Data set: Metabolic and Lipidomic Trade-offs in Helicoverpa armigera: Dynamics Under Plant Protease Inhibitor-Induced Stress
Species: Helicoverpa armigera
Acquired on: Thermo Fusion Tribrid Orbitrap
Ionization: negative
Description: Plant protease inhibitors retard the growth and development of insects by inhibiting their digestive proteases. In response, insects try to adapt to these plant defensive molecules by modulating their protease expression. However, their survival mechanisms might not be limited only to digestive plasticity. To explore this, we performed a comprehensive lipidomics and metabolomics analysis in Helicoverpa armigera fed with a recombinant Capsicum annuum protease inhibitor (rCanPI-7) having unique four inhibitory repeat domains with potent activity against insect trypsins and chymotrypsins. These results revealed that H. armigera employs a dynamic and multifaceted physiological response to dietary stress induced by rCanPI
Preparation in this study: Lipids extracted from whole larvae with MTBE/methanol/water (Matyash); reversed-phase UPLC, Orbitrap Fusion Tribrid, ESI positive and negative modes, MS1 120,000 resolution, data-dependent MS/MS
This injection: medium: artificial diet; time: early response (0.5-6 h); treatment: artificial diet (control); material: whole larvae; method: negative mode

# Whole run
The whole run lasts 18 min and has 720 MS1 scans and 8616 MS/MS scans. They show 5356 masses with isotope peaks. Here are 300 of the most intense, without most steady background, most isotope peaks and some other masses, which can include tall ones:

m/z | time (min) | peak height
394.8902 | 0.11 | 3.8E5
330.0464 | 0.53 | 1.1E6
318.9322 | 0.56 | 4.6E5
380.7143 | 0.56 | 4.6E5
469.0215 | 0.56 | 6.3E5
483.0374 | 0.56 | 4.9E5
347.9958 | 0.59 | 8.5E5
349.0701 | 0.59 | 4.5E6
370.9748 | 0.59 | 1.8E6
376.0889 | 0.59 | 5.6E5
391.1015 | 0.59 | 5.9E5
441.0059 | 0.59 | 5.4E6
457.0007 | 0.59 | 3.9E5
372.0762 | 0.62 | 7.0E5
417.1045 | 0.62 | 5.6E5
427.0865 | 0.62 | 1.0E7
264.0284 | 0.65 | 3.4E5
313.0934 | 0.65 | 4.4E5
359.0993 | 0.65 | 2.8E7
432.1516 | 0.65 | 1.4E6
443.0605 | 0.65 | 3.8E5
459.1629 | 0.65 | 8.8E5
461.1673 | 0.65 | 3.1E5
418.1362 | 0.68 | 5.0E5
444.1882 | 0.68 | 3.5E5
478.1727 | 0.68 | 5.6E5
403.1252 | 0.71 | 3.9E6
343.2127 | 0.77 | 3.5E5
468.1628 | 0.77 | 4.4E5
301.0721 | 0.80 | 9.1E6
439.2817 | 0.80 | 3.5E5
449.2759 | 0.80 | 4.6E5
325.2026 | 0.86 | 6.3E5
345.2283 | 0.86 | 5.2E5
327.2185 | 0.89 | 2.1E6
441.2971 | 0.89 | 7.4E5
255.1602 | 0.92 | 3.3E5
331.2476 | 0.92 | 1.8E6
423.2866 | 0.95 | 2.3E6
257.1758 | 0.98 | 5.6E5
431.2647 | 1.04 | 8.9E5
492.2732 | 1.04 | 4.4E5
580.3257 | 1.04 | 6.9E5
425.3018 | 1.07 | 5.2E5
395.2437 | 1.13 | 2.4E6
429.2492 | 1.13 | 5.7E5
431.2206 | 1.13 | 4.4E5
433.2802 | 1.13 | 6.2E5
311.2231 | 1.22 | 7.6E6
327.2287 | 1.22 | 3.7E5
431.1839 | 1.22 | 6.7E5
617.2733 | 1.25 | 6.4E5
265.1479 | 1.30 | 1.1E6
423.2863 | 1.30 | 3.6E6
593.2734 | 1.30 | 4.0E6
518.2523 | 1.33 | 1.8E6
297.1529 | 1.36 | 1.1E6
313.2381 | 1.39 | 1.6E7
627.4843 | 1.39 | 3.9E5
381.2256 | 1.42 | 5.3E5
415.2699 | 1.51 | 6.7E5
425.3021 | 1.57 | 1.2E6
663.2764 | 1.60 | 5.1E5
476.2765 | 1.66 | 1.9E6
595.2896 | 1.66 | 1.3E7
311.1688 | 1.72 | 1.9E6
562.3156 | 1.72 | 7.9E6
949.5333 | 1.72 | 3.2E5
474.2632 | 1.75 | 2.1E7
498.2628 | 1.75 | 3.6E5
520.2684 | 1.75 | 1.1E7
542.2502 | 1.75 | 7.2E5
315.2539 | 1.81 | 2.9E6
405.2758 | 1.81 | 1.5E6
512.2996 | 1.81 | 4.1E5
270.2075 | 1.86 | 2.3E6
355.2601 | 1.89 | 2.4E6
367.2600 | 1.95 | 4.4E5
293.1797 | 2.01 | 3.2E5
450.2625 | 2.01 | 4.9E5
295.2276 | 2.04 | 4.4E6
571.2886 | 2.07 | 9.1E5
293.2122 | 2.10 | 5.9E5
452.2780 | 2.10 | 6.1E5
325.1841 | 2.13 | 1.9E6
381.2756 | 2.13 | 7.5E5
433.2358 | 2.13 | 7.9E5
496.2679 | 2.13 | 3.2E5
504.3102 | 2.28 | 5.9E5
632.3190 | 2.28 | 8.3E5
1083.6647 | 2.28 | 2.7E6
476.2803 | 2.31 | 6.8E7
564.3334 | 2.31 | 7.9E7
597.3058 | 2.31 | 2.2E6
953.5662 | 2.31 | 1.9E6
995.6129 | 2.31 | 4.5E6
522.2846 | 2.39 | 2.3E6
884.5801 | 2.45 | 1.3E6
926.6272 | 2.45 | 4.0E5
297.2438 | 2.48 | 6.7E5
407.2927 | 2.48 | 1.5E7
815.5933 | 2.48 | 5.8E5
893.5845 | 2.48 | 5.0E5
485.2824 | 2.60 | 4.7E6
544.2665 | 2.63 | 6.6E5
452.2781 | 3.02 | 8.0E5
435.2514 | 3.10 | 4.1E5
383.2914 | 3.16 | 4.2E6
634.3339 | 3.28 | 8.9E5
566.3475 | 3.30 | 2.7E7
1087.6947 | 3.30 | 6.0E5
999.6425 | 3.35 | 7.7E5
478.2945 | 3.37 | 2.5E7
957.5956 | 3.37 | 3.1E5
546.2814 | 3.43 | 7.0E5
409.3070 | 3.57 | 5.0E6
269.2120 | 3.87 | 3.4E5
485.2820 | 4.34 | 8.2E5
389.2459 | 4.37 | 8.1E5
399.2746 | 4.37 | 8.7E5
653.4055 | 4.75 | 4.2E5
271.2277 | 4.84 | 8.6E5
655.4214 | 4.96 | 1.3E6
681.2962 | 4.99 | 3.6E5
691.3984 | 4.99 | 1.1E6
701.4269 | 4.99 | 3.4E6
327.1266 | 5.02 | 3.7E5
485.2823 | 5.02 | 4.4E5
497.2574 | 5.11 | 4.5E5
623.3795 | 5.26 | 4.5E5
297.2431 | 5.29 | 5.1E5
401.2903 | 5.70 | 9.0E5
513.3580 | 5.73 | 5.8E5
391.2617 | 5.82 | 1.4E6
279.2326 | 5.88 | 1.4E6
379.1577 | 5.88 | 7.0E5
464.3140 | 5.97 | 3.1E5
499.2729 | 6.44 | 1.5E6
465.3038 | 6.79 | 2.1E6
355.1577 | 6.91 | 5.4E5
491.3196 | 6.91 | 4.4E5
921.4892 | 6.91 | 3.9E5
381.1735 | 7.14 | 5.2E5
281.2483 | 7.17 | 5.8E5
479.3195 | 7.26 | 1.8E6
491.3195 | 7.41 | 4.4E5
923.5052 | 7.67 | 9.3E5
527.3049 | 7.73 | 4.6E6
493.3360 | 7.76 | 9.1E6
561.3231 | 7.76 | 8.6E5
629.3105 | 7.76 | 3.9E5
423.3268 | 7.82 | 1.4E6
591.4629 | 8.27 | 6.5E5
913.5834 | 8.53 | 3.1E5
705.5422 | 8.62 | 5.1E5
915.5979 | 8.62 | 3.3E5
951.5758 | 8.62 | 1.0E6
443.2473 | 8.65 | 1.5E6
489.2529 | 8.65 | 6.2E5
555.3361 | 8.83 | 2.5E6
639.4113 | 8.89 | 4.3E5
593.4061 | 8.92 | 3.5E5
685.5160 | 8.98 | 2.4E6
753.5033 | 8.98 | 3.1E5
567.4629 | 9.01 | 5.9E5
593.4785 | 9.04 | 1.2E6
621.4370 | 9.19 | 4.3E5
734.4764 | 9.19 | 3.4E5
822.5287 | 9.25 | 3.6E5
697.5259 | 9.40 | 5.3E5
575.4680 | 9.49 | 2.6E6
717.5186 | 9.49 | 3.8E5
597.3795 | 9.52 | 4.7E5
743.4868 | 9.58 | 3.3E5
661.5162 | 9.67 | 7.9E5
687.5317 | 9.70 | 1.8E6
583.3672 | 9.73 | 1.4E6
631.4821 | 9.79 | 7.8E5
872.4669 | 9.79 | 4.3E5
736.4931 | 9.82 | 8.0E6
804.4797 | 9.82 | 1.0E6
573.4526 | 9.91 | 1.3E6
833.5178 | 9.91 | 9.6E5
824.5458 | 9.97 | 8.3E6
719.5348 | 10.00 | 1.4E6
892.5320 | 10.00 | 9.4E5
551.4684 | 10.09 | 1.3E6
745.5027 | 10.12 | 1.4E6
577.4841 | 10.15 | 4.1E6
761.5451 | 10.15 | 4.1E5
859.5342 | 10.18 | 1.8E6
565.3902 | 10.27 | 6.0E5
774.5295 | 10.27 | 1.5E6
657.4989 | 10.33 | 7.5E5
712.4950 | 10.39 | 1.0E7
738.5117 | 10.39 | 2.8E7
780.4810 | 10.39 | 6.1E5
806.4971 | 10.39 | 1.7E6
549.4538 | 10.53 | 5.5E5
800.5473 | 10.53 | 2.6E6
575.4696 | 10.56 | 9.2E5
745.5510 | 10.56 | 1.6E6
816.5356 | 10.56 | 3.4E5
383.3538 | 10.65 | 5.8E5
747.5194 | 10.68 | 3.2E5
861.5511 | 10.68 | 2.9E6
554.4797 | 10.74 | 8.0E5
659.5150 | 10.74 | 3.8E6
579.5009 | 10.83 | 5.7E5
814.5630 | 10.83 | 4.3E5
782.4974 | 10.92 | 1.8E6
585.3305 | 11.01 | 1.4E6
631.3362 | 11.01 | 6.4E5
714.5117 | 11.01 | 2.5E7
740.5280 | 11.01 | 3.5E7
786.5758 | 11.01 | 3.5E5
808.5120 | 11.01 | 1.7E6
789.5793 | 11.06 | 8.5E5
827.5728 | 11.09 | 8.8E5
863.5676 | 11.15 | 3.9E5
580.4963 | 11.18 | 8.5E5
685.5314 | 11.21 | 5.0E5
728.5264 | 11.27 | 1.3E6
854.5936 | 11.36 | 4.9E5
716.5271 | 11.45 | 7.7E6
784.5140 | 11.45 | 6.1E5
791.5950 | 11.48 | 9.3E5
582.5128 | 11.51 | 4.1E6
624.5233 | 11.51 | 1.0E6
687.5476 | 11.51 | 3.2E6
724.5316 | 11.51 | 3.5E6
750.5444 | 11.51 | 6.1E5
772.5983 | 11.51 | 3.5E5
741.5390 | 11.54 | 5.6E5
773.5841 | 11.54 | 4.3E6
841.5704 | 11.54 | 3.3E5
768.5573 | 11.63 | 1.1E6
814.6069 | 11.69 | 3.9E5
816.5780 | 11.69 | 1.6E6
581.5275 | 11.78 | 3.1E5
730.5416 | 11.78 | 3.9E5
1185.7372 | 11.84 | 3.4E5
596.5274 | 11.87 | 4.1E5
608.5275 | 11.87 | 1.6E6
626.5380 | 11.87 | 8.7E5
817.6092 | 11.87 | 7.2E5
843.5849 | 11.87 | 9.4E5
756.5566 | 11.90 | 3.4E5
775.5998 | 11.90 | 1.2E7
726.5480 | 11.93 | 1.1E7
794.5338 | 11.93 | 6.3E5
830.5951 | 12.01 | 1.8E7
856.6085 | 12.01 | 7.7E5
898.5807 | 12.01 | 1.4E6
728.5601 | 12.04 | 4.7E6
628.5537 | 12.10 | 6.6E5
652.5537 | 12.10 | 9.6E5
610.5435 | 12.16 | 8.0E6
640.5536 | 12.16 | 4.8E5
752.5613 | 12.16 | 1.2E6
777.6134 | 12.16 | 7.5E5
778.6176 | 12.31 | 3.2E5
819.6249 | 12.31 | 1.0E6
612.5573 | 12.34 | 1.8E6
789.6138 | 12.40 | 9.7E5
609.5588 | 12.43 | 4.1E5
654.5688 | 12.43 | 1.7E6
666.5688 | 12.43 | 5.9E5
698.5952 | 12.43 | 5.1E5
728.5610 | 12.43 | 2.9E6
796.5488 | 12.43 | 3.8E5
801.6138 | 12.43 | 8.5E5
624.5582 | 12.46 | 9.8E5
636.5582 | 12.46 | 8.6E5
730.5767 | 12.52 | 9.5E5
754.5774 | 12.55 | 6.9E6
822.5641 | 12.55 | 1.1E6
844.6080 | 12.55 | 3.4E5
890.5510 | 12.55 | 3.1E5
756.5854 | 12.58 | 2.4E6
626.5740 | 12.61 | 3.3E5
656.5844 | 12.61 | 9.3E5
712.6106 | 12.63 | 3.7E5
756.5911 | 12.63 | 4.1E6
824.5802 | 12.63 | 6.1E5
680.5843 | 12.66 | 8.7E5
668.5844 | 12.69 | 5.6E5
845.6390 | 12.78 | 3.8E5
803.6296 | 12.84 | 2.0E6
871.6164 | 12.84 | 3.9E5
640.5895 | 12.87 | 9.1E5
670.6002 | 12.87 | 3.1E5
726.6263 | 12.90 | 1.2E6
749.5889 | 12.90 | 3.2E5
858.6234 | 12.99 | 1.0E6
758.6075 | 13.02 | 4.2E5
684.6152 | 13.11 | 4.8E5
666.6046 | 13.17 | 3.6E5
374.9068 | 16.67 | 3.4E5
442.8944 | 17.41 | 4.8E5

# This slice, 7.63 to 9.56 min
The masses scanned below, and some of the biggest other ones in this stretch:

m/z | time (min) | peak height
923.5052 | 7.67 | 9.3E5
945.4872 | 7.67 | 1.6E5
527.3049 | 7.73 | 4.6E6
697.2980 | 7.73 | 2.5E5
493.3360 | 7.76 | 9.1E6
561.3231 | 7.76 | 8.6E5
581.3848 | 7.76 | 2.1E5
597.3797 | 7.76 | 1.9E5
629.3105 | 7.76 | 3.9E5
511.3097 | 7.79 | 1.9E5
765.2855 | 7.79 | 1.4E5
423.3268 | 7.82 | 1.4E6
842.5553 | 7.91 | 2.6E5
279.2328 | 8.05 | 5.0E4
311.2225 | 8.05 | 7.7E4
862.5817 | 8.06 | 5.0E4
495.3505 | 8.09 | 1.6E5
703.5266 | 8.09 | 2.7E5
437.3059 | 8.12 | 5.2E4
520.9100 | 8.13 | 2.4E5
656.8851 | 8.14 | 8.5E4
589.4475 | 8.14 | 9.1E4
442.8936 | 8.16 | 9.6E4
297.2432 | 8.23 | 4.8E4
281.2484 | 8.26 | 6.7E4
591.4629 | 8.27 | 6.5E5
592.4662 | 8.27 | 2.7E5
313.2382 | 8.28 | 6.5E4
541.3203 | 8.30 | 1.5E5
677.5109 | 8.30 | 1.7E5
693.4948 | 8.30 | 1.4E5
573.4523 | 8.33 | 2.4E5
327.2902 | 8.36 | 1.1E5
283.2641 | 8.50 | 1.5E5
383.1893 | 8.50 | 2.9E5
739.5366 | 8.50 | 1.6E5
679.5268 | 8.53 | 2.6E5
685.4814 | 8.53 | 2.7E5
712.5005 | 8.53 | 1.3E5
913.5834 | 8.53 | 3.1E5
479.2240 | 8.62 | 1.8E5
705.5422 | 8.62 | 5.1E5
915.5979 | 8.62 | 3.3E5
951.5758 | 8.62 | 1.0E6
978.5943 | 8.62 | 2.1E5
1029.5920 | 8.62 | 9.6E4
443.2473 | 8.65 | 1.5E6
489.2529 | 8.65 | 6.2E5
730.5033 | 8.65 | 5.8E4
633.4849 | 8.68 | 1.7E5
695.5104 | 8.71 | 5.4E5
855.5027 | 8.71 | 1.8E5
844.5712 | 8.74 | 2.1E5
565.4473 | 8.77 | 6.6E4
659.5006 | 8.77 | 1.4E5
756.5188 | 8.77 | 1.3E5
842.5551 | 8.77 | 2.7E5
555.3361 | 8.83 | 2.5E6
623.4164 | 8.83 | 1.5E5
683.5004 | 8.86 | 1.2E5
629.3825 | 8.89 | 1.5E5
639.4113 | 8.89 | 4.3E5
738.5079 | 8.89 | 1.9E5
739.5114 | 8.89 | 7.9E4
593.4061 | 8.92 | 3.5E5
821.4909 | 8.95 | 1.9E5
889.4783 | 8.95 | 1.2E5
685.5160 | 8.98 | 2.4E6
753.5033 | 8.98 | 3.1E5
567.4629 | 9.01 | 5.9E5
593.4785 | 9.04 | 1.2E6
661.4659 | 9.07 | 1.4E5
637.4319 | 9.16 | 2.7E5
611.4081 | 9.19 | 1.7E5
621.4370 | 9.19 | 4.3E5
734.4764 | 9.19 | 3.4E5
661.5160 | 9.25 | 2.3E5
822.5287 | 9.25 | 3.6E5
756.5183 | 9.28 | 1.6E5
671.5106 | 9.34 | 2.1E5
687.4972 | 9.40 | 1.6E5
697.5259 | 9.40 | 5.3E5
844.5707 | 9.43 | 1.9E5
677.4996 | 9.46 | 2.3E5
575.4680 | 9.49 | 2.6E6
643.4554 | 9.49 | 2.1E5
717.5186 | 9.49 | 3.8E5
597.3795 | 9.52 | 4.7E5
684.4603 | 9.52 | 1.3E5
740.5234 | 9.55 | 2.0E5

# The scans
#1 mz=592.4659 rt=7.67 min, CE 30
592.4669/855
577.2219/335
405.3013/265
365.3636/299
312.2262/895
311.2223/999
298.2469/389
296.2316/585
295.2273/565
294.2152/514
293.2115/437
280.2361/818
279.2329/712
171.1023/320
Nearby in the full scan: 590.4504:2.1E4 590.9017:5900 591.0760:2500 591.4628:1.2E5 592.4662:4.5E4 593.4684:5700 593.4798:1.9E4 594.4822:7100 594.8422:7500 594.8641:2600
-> Ion formula probably C36H63O6-. The selected precursor is its M+1 isotope peak.

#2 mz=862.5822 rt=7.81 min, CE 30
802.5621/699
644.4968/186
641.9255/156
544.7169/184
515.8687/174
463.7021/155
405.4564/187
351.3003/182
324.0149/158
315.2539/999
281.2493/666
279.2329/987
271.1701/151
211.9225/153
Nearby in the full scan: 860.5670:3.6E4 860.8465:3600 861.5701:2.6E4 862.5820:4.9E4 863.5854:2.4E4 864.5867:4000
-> A weak lead: PC 36:2;O2, C44H84NO10P, [M+HCOO]-.
Fragment ions:
  271.1701 C18H23O2-
  279.2329 C18H31O2-
  281.2493 C18H33O2-
  315.2539 C18H35O4-
  802.5621 C43H81NO10P-

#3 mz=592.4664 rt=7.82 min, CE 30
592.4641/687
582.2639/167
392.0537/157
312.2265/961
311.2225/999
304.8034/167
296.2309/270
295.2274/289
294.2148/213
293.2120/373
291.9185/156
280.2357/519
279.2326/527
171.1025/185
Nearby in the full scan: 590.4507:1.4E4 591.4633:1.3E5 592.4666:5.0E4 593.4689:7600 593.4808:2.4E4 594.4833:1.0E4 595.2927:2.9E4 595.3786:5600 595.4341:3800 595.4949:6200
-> Composition C36H63O6-; not identified further. The selected precursor is its M+1 isotope peak.

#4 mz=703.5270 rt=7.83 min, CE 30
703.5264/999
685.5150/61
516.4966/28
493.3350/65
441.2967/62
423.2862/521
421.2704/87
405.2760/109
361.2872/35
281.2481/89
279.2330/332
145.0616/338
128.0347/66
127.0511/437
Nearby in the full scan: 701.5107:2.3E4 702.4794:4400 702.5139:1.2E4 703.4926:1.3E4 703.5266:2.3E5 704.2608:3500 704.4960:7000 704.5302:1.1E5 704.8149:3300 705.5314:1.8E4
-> Ion formula probably C41H71N2O7-.
Fragment ions:
  127.0511 C5H7N2O2-
  128.0347 C5H6NO3-
  145.0616 C5H9N2O3-
  279.2330 C18H31O2-
  281.2481 C18H33O2-
  361.2872 C22H37N2O2-
  405.2760 C23H37N2O4-
  421.2704 C23H37N2O5-
  423.2862 C23H39N2O5-
  441.2967 C23H41N2O6-
  516.4966 C31H66NO4-
  685.5150 C41H69N2O6-
  703.5264 C41H71N2O7- (precursor)

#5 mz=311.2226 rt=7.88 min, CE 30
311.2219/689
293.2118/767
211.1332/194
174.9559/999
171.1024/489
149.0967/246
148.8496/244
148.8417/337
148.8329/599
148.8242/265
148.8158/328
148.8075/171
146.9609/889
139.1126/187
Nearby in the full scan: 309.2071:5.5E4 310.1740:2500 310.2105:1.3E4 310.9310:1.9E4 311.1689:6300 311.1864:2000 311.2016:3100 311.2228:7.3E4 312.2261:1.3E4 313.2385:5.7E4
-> Ion formula probably C18H31O4-. Some main peaks are unassigned, so the spectrum may be mixed.

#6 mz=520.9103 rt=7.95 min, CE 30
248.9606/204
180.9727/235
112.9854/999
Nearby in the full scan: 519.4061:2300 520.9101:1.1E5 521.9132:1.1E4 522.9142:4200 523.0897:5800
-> Reads as inorganic or metal-containing ion.

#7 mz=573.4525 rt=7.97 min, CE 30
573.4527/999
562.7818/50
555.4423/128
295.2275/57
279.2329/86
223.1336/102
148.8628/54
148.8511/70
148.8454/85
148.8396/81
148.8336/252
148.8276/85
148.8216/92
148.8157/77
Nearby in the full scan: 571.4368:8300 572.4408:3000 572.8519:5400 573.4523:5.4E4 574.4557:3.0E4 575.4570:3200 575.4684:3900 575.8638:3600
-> Composition C36H61O5-; not identified further. This scan alone may not settle the call.

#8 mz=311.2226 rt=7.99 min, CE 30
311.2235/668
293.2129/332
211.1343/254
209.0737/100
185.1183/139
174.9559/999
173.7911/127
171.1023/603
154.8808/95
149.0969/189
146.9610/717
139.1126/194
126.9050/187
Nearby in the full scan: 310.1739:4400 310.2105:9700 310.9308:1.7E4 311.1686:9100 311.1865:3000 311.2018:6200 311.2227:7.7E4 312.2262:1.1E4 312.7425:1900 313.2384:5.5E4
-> Ion formula probably C18H31O4-.

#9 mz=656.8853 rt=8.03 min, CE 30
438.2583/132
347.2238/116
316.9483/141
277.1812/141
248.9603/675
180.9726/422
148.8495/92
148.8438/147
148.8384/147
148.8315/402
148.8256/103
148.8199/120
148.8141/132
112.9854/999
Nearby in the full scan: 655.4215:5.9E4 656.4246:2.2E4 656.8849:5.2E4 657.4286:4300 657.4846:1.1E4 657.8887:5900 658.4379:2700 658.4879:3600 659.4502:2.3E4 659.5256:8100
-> Reads as inorganic or metal-containing ion.

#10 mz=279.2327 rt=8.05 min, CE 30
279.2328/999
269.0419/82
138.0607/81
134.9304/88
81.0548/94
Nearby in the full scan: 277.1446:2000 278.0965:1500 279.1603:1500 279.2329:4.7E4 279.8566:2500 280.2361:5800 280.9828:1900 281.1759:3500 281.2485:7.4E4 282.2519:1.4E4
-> Ion formula probably C18H31O2-. Possibly formed in the source.

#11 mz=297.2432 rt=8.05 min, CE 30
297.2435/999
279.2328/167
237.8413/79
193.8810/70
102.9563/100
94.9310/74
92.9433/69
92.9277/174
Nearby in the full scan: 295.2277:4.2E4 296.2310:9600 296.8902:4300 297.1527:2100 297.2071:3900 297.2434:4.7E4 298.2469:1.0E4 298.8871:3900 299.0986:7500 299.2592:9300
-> Ion formula probably C18H33O3-.

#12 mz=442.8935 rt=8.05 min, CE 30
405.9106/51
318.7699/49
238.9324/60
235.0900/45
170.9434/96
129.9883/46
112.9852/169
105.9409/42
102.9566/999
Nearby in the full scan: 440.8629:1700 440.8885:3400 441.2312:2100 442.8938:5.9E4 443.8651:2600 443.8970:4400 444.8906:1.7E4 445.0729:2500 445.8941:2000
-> Reads as inorganic or metal-containing ion.

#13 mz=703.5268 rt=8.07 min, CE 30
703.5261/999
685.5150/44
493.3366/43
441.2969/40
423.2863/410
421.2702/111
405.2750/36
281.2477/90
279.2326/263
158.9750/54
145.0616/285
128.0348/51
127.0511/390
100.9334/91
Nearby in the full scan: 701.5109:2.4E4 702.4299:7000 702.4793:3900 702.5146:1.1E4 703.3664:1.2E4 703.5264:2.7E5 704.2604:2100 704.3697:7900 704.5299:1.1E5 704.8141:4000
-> Ion formula probably C41H71N2O7-.
Fragment ions:
  127.0511 C5H7N2O2-
  128.0348 C5H6NO3-
  145.0616 C5H9N2O3-
  279.2326 C18H31O2-
  281.2477 C18H33O2-
  405.2750 C23H37N2O4-
  421.2702 C23H37N2O5-
  423.2863 C23H39N2O5-
  441.2969 C23H41N2O6-
  685.5150 C41H69N2O6-
  703.5261 C41H71N2O7- (precursor)

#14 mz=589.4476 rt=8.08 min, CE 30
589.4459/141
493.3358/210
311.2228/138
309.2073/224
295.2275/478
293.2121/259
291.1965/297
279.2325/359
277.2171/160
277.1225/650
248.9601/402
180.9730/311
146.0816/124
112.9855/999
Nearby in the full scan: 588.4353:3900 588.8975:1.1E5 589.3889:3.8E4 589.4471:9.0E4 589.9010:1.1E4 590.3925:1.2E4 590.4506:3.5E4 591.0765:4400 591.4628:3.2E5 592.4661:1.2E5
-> Ion formula probably C36H61O6-. The spectrum may be mixed.
Fragment ions:
  277.1225 C19H17O2-
  277.2171 C18H29O2-
  279.2325 C18H31O2-
  291.1965 C18H27O3-
  293.2121 C18H29O3-
  295.2275 C18H31O3-
  309.2073 C18H29O4-
  311.2228 C18H31O4-
  589.4459 C36H61O6- (precursor)

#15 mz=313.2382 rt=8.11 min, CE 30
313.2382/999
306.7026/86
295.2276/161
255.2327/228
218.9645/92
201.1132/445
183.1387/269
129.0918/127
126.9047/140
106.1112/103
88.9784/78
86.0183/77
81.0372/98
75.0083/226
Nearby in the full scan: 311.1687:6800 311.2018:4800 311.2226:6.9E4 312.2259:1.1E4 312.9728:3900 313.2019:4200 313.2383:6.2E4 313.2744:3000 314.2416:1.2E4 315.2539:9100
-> Probably FA 18:1;O2, C18H34O4, as [M-H]-.
Fragment ions:
  75.0083 C2H3O3-
  129.0918 C7H13O2-
  183.1387 C11H19O2-
  201.1132 C10H17O4-
  255.2327 C16H31O2-
  295.2276 C18H31O3-
  313.2382 C18H33O4- (precursor)

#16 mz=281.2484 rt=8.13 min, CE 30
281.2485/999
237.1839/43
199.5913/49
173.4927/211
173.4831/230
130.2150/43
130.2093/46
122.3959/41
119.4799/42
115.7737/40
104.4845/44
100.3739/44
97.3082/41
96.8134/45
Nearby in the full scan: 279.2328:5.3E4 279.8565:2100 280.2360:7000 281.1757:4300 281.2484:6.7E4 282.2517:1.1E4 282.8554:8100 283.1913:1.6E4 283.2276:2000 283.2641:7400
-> Composition C18H33O2-; not identified further. This scan alone may not settle the call.

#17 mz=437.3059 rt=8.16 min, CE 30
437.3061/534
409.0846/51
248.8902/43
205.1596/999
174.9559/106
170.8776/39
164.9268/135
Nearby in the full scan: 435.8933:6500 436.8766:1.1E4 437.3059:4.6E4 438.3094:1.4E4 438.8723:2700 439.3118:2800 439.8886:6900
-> Likely (2,4-ditert-butylphenyl) 3,5-ditert-butyl-4-hydroxybenzoate, CC(C)(C)c1ccc(OC(=O)c2cc(C(C)(C)C)c(O)c(C(C)(C)C)c2)c(C(C)(C)C)c1 or a close isomer (C29H42O3, [M-H]-).
Ranked candidates for C29H42O3 [M-H]-:
  (2,4-ditert-butylphenyl) 3,5-ditert-butyl-4-hydroxybenzoate, CC(C)(C)c1ccc(OC(=O)c2cc(C(C)(C)C)c(O)c(C(C)(C)C)c2)c(C(C)(C)C)c1, p=0.48
  something else, p=0.52
Fragment ions:
  205.1596 C14H21O-
  437.3061 C29H41O3- (precursor)

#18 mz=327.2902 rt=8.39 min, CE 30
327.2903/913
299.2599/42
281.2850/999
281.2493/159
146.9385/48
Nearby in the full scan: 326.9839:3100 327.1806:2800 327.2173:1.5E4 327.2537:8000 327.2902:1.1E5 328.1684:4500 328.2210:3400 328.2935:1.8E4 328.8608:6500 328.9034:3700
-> Composition C20H39O3-; not identified further. Likely class: Fatty Acyls.
Fragment ions:
  281.2493 C18H33O2-
  281.2850 C19H37O-
  299.2599 C18H35O3-
  327.2903 C20H39O3- (precursor)

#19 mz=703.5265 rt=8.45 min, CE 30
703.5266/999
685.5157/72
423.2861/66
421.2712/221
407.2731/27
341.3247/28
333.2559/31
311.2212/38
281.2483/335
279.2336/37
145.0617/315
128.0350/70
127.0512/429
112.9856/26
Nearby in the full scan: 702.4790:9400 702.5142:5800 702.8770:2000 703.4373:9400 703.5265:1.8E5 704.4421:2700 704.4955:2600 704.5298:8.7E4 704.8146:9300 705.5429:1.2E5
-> Ion formula probably C41H71N2O7-.
Fragment ions:
  127.0512 C5H7N2O2-
  128.0350 C5H6NO3-
  145.0617 C5H9N2O3-
  279.2336 C18H31O2-
  281.2483 C18H33O2-
  311.2212 C18H31O4-
  333.2559 C20H33N2O2-
  421.2712 C23H37N2O5-
  423.2861 C23H39N2O5-
  685.5157 C41H69N2O6-
  703.5266 C41H71N2O7- (precursor)

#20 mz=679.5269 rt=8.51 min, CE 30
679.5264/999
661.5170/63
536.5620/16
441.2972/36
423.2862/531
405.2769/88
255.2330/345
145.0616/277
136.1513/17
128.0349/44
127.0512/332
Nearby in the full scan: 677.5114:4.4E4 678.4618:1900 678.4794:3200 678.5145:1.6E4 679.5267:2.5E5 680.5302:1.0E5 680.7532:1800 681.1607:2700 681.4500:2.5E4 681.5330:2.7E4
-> Composition C39H71N2O7-; not identified further. Likely class: Carboxylic acids and derivatives.
Fragment ions:
  127.0512 C5H7N2O2-
  128.0349 C5H6NO3-
  145.0616 C5H9N2O3-
  255.2330 C16H31O2-
  405.2769 C23H37N2O4-
  423.2862 C23H39N2O5-
  441.2972 C23H41N2O6-
  661.5170 C39H69N2O6-
  679.5264 C39H71N2O7- (precursor)

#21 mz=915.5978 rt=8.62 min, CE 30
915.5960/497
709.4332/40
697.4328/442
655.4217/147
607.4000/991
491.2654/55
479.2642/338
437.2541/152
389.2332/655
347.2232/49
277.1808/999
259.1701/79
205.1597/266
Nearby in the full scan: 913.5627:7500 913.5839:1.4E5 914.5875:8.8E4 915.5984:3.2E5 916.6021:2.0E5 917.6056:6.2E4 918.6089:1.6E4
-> Tentatively CC(C)(C)c1cc(CCC(=O)OCC(CO)(COC(=O)CCc2cc(C(C)(C)C)c(O)c(C(C)(C)C)c2)COC(=O)CCc2cc(C(C)(C)C)c(O)c(C(C)(C)C)c2)cc(C(C)(C)C)c1O (C56H84O10, [M-H]-). Likely class: Benzene and substituted derivatives.
Ranked candidates for C56H84O10 [M-H]-:
  CC(C)(C)c1cc(CCC(=O)OCC(CO)(COC(=O)CCc2cc(C(C)(C)C)c(O)c(C(C)(C)C)c2)COC(=O)CCc2cc(C(C)(C)C)c(O)c(C(C)(C)C)c2)cc(C(C)(C)C)c1O, p=0.62
  something else, p=0.38
Fragment ions:
  205.1597 C14H21O-
  259.1701 C17H23O2-
  277.1808 C17H25O3-
  347.2232 C21H31O4-
  389.2332 C23H33O5-
  437.2541 C24H37O7-
  479.2642 C26H39O8-
  491.2654 C27H39O8-
  607.4000 C38H55O6-
  655.4217 C39H59O8-
  697.4328 C41H61O9-
  915.5960 C56H83O10- (precursor)

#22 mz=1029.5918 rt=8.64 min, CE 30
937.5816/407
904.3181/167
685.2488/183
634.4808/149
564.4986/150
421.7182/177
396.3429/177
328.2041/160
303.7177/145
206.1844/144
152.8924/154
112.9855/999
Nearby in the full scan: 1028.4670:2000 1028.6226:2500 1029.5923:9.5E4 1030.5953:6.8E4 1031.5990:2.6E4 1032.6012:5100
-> Elutes with scan 21, and the two masses fit one molecule, C56H84O10, as [M-H]- there and [M+CF3COO]- here. The ion is then C58H84F3O12-.
Fragment ions:
  112.9855 C2F3O2-

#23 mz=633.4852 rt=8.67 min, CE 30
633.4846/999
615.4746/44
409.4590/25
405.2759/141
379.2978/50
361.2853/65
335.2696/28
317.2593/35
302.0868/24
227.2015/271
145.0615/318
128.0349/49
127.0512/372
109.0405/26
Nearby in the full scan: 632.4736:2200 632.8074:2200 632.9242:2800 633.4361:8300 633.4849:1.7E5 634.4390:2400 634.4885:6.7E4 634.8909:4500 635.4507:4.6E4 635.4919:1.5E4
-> Composition C37H65N2O6-; not identified further. Likely class: Carboxylic acids and derivatives.
Fragment ions:
  109.0405 C5H5N2O-
  127.0512 C5H7N2O2-
  128.0349 C5H6NO3-
  145.0615 C5H9N2O3-
  227.2015 C14H27O2-
  317.2593 C20H33N2O-
  335.2696 C20H35N2O2-
  361.2853 C22H37N2O2-
  379.2978 C22H39N2O3-
  405.2759 C23H37N2O4-
  615.4746 C37H63N2O5-
  633.4846 C37H65N2O6- (precursor)

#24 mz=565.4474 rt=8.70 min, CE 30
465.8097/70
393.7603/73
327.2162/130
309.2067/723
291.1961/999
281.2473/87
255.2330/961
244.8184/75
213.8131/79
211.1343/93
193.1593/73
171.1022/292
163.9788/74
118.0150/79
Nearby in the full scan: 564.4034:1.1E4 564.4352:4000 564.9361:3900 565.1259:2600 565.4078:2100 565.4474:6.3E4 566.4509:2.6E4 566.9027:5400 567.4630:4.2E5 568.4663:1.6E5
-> Composition C34H61O6-; not identified further. Likely class: Fatty Acyls.
Fragment ions:
  171.1022 C9H15O3-
  193.1593 C13H21O-
  211.1343 C12H19O3-
  255.2330 C16H31O2-
  281.2473 C18H33O2-
  291.1961 C18H27O3-
  309.2067 C18H29O4-
  327.2162 C18H31O5-

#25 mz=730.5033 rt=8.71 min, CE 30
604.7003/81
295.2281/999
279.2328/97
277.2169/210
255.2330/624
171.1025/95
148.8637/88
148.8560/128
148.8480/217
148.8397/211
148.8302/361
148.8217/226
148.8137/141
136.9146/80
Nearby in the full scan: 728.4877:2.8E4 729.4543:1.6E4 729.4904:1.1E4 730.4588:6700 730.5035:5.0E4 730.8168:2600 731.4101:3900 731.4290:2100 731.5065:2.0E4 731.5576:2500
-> Lipid PE 34:2;O (C39H74NO9P, [M-H]-); chains and positions are not fixed.
Fragment ions:
  171.1025 C9H15O3-
  255.2330 C16H31O2-
  277.2169 C18H29O2-
  279.2328 C18H31O2-
  295.2281 C18H31O3-

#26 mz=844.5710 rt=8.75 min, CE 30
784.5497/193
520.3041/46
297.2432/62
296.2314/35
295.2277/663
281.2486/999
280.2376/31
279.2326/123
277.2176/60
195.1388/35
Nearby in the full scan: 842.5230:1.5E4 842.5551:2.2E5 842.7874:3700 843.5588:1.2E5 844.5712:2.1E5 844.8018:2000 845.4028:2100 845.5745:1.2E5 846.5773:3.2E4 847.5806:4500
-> Lipid PC 36:3;O (C44H82NO9P, [M+HCOO]-); chains and positions are not fixed.
Fragment ions:
  277.2176 C18H29O2-
  279.2326 C18H31O2-
  281.2486 C18H33O2-
  295.2277 C18H31O3-
  297.2432 C18H33O3-
  520.3041 C25H47NO8P-
  784.5497 C43H79NO9P-

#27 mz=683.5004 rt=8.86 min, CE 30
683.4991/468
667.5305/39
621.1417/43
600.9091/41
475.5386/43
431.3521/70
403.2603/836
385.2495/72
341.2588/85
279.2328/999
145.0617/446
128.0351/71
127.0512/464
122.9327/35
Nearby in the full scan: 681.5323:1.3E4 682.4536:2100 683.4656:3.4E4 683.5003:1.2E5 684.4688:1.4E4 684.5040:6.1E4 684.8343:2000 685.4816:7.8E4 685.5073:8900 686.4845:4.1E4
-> Composition C41H67N2O6-; not identified further. Likely class: Carboxylic acids and derivatives.
Fragment ions:
  127.0512 C5H7N2O2-
  128.0351 C5H6NO3-
  145.0617 C5H9N2O3-
  279.2328 C18H31O2-
  341.2588 C22H33N2O-
  385.2495 C23H33N2O3-
  403.2603 C23H35N2O4-
  431.3521 C28H47O3-
  683.4991 C41H67N2O6- (precursor)

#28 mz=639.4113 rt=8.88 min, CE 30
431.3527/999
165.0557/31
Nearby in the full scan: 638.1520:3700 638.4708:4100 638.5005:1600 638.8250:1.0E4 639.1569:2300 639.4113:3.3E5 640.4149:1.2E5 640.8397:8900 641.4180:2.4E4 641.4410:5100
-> Composition C35H59O10-; not identified further.
Fragment ions:
  431.3527 C28H47O3-

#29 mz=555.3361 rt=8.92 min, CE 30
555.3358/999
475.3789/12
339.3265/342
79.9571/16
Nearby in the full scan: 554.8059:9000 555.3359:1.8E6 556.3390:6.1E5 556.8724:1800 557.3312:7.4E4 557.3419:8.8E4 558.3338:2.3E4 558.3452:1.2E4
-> C30H51O7S-; most likely C30H52O7S as [M-H]-. No structure assigned.
Fragment ions:
  339.3265 C22H43O2-
  555.3358 C30H51O7S- (precursor)

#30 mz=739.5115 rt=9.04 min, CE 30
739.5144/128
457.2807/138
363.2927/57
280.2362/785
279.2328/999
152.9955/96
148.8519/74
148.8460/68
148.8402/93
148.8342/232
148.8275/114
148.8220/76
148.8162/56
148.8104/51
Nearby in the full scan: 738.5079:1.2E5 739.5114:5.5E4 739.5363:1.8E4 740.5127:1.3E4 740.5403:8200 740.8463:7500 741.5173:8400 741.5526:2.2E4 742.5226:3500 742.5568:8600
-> Composition C41H73NO8P-; not identified further. The selected precursor is its M+1 isotope peak.

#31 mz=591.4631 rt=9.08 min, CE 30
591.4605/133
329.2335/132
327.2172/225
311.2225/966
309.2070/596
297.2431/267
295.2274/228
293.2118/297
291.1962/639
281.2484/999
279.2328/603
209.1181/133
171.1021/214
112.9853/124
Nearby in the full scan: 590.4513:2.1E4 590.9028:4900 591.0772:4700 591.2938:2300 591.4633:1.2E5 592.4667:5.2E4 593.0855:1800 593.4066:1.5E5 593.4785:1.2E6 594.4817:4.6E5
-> C36H63O6-; most likely C36H64O6 as [M-H]-. No structure assigned. Likely class: Fatty Acyls.
Ranked candidates for C36H64O6 [M-H]-:
  CCCCCCCCC=CCCCCCCC(OC(=O)CCCCCCCC=CCCCCCCCC(=O)O)C(=O)O, p=0.11
  12-(12-hydroxy-2-oxooctadec-9-enoyl)oxyoctadec-9-enoic acid, CCCCCCC(O)CC=CCCCCCCC(=O)C(=O)OC(CC=CCCCCCCCC(=O)O)CCCCCC, p=0.09
  CCCCCC=CCC=CCCCCCCCC(=O)OC(C=CC(CCCCCCCC(=O)O)OO)CCCCCC (in silico), p=0.03
  something else, p=0.77
Fragment ions:
  171.1021 C9H15O3-
  209.1181 C12H17O3-
  279.2328 C18H31O2-
  281.2484 C18H33O2-
  291.1962 C18H27O3-
  293.2118 C18H29O3-
  295.2274 C18H31O3-
  297.2431 C18H33O3-
  309.2070 C18H29O4-
  311.2225 C18H31O4-
  327.2172 C18H31O5-
  329.2335 C18H33O5-
  591.4605 C36H63O6- (precursor)

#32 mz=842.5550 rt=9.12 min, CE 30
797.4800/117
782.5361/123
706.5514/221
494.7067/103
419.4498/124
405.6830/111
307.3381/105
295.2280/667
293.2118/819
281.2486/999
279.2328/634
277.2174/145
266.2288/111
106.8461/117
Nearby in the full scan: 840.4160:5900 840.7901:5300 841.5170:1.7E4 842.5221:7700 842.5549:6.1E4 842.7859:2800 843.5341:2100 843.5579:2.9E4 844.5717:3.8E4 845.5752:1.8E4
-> Lipid PC 36:4;O (C44H80NO9P, [M+HCOO]-); chains and positions are not fixed.
Fragment ions:
  277.2174 C18H29O2-
  279.2328 C18H31O2-
  281.2486 C18H33O2-
  293.2118 C18H29O3-
  295.2280 C18H31O3-
  307.3381 C22H43-
  782.5361 C43H77NO9P-

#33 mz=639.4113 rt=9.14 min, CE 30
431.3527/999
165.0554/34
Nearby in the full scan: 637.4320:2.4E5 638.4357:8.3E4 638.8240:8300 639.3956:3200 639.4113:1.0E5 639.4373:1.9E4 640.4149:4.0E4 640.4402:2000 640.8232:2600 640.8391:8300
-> Composition C35H59O10-; not identified further.
Fragment ions:
  431.3527 C28H47O3-

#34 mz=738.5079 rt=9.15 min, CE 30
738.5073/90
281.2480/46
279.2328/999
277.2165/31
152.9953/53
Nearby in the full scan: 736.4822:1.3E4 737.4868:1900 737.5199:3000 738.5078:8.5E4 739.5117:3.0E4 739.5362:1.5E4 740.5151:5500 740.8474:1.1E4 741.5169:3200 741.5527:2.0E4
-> C41H73NO8P-; most likely C41H74NO8P as [M-H]-. No structure assigned. Likely class: Glycerophospholipids.
Fragment ions:
  152.9953 C3H6O5P-
  279.2328 C18H31O2-
  281.2480 C18H33O2-
  738.5073 C41H73NO8P- (precursor)

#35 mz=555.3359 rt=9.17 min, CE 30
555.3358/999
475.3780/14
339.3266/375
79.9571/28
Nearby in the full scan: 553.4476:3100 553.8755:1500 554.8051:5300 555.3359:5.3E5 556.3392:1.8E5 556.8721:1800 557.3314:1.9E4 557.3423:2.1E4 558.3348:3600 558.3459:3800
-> C30H51O7S-; most likely C30H52O7S as [M-H]-. No structure assigned.
Fragment ions:
  339.3266 C22H43O2-
  555.3358 C30H51O7S- (precursor)

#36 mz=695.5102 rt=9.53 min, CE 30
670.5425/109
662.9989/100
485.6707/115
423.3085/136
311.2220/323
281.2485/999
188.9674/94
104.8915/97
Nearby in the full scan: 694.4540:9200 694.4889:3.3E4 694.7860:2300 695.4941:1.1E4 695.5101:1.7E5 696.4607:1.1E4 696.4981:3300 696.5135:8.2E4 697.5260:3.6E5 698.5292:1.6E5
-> Ranked ion formulas (unconfirmed): C40H71O9- 0.66. If C40H71O9-: peaks explained: 311.2220 C18H31O4-, 281.2485 C18H33O2-. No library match.

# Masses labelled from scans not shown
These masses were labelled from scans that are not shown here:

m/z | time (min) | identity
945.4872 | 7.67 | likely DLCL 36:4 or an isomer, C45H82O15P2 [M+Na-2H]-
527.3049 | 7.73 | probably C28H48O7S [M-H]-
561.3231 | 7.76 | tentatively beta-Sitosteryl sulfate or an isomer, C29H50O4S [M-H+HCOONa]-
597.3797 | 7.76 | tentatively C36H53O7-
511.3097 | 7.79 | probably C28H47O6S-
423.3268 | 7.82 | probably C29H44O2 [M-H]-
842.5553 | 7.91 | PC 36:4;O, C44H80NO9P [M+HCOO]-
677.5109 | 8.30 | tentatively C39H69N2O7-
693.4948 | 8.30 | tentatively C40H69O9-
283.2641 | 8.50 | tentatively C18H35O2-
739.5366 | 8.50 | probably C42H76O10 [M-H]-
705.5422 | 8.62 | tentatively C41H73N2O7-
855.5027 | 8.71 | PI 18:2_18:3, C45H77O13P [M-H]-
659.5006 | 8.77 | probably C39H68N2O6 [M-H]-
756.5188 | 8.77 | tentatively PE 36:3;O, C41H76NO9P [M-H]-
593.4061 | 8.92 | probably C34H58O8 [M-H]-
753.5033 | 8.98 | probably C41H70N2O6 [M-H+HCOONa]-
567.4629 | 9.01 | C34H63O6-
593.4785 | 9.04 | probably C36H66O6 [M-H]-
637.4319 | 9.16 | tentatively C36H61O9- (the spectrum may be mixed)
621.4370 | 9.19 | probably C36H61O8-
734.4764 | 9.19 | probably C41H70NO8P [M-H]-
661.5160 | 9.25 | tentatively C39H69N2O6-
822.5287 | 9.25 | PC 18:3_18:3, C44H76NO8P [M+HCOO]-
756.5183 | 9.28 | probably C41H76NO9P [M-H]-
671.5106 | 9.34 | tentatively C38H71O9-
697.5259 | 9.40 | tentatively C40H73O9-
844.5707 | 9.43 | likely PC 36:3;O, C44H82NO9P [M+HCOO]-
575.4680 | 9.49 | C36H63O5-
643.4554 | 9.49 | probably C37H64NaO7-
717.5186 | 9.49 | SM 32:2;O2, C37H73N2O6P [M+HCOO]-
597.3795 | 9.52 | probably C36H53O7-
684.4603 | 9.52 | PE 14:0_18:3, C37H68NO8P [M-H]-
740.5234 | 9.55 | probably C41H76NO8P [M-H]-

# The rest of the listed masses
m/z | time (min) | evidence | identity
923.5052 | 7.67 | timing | probably [M-H]- of the molecule that gives 945.4872 (likely DLCL 36:4 or an isomer)
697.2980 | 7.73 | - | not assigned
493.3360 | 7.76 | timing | probably [M-H]- of the molecule that gives 561.3231 (tentatively beta-Sitosteryl sulfate or an isomer)
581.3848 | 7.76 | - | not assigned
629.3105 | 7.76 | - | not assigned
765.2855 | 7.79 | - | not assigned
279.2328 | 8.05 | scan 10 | tentatively C18H31O2-
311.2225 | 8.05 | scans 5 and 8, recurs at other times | tentatively C18H31O4- (the spectrum may be mixed) (perhaps background, or a peak's tail)
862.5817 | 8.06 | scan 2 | tentatively PC 36:2;O2, C44H84NO10P [M+HCOO]-
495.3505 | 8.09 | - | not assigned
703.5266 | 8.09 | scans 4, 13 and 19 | tentatively C41H71N2O7-
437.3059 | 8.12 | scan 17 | likely (2,4-ditert-butylphenyl) 3,5-ditert-butyl-4-hydroxybenzoate or an isomer, C29H42O3 [M-H]-
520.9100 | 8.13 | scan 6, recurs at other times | probably an inorganic or metal-containing ion (perhaps background, or a peak's tail)
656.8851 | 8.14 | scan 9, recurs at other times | probably an inorganic or metal-containing ion (perhaps background, or a peak's tail)
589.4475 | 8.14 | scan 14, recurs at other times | tentatively C36H61O6- (the spectrum may be mixed) (perhaps background, or a peak's tail)
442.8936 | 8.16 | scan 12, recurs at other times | probably an inorganic or metal-containing ion (perhaps background, or a peak's tail)
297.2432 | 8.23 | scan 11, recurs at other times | tentatively C18H33O3- (perhaps background, or a peak's tail)
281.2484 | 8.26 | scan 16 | probably C18H33O2-
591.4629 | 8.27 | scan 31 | probably C36H64O6 [M-H]-
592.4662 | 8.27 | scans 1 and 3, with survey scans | probably an isotope peak of 591.4629
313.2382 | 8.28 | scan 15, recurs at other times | likely FA 18:1;O2, C18H34O4 [M-H]- (perhaps background, or a peak's tail)
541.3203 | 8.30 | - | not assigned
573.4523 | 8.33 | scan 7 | probably C36H61O5-
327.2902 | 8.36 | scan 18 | C20H39O3-
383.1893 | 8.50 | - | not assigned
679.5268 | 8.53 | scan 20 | C39H71N2O7-
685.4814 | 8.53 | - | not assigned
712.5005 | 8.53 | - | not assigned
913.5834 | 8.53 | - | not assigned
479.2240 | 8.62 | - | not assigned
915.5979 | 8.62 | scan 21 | tentatively CC(C)(C)c1cc(CCC(=O)OCC(CO)(COC(=O)CCc2cc(C(C)(C)C)c(O)c(C(C)(C)C)c2)COC(=O)CCc2cc(C(C)(C)C)c(O)c(C(C)(C)C)c2)cc(C(C)(C)C)c1O, C56H84O10 [M-H]-, usually a lab contaminant
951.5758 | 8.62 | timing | probably [M+Cl]- of the molecule that gives 915.5979 (C56H84O10), usually a lab contaminant
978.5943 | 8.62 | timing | probably [M+NO3]- of the molecule that gives 915.5979 (C56H84O10), usually a lab contaminant
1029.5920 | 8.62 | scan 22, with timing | probably [M+CF3COO]- of the molecule that gives 915.5979 (C56H84O10), usually a lab contaminant
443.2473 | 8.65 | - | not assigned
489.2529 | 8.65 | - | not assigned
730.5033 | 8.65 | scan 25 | PE 34:2;O, C39H74NO9P [M-H]-
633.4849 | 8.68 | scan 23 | C37H65N2O6-
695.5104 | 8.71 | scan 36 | not assigned
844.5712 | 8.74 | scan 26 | PC 36:3;O, C44H82NO9P [M+HCOO]-
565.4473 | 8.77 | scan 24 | C34H61O6-
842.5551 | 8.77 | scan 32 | PC 36:4;O, C44H80NO9P [M+HCOO]-
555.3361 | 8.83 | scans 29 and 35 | probably C30H52O7S [M-H]-
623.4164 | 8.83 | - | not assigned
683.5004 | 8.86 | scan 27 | C41H67N2O6-
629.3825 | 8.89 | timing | probably [M+Cl]- of the molecule that gives 593.4061 (C34H58O8)
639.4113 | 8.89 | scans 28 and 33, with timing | probably [M+HCOO]- of the molecule that gives 593.4061 (C34H58O8)
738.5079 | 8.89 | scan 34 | probably C41H74NO8P [M-H]-
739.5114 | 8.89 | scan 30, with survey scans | probably an isotope peak of 738.5079
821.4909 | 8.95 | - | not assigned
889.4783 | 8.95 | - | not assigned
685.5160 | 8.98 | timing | probably [M-H]- of the molecule that gives 753.5033 (C41H70N2O6)
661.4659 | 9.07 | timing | probably [M-H+HCOONa]- of the molecule that gives 593.4785 (C36H66O6)
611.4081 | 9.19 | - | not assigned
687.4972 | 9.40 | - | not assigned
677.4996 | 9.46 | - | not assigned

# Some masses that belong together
- At 7.67 min, 2 masses probably come from one molecule, likely DLCL 36:4 or an isomer (C45H82O15P2): 945.4872 [M+Na-2H]- and 923.5052 [M-H]-.
- At 7.76 min, 2 masses probably come from one molecule, tentatively beta-Sitosteryl sulfate or an isomer (C29H50O4S): 561.3231 [M-H+HCOONa]- and 493.3360 [M-H]-.
- At 8.62 min, 4 masses probably come from one molecule, tentatively CC(C)(C)c1cc(CCC(=O)OCC(CO)(COC(=O)CCc2cc(C(C)(C)C)c(O)c(C(C)(C)C)c2)COC(=O)CCc2cc(C(C)(C)C)c(O)c(C(C)(C)C)c2)cc(C(C)(C)C)c1O (C56H84O10), usually a lab contaminant: 915.5979 [M-H]-, 951.5758 [M+Cl]-, 978.5943 [M+NO3]- and 1029.5920 [M+CF3COO]-.
- At 8.92 min, 3 masses probably come from one molecule, C34H58O8: 593.4061 [M-H]-, 639.4113 [M+HCOO]- and 629.3825 [M+Cl]-.
- At 8.98 min, 2 masses probably come from one molecule, C41H70N2O6: 753.5033 [M-H+HCOONa]- and 685.5160 [M-H]-.
- At 9.04 min, 2 masses probably come from one molecule, C36H66O6: 593.4785 [M-H]- and 661.4659 [M-H+HCOONa]-.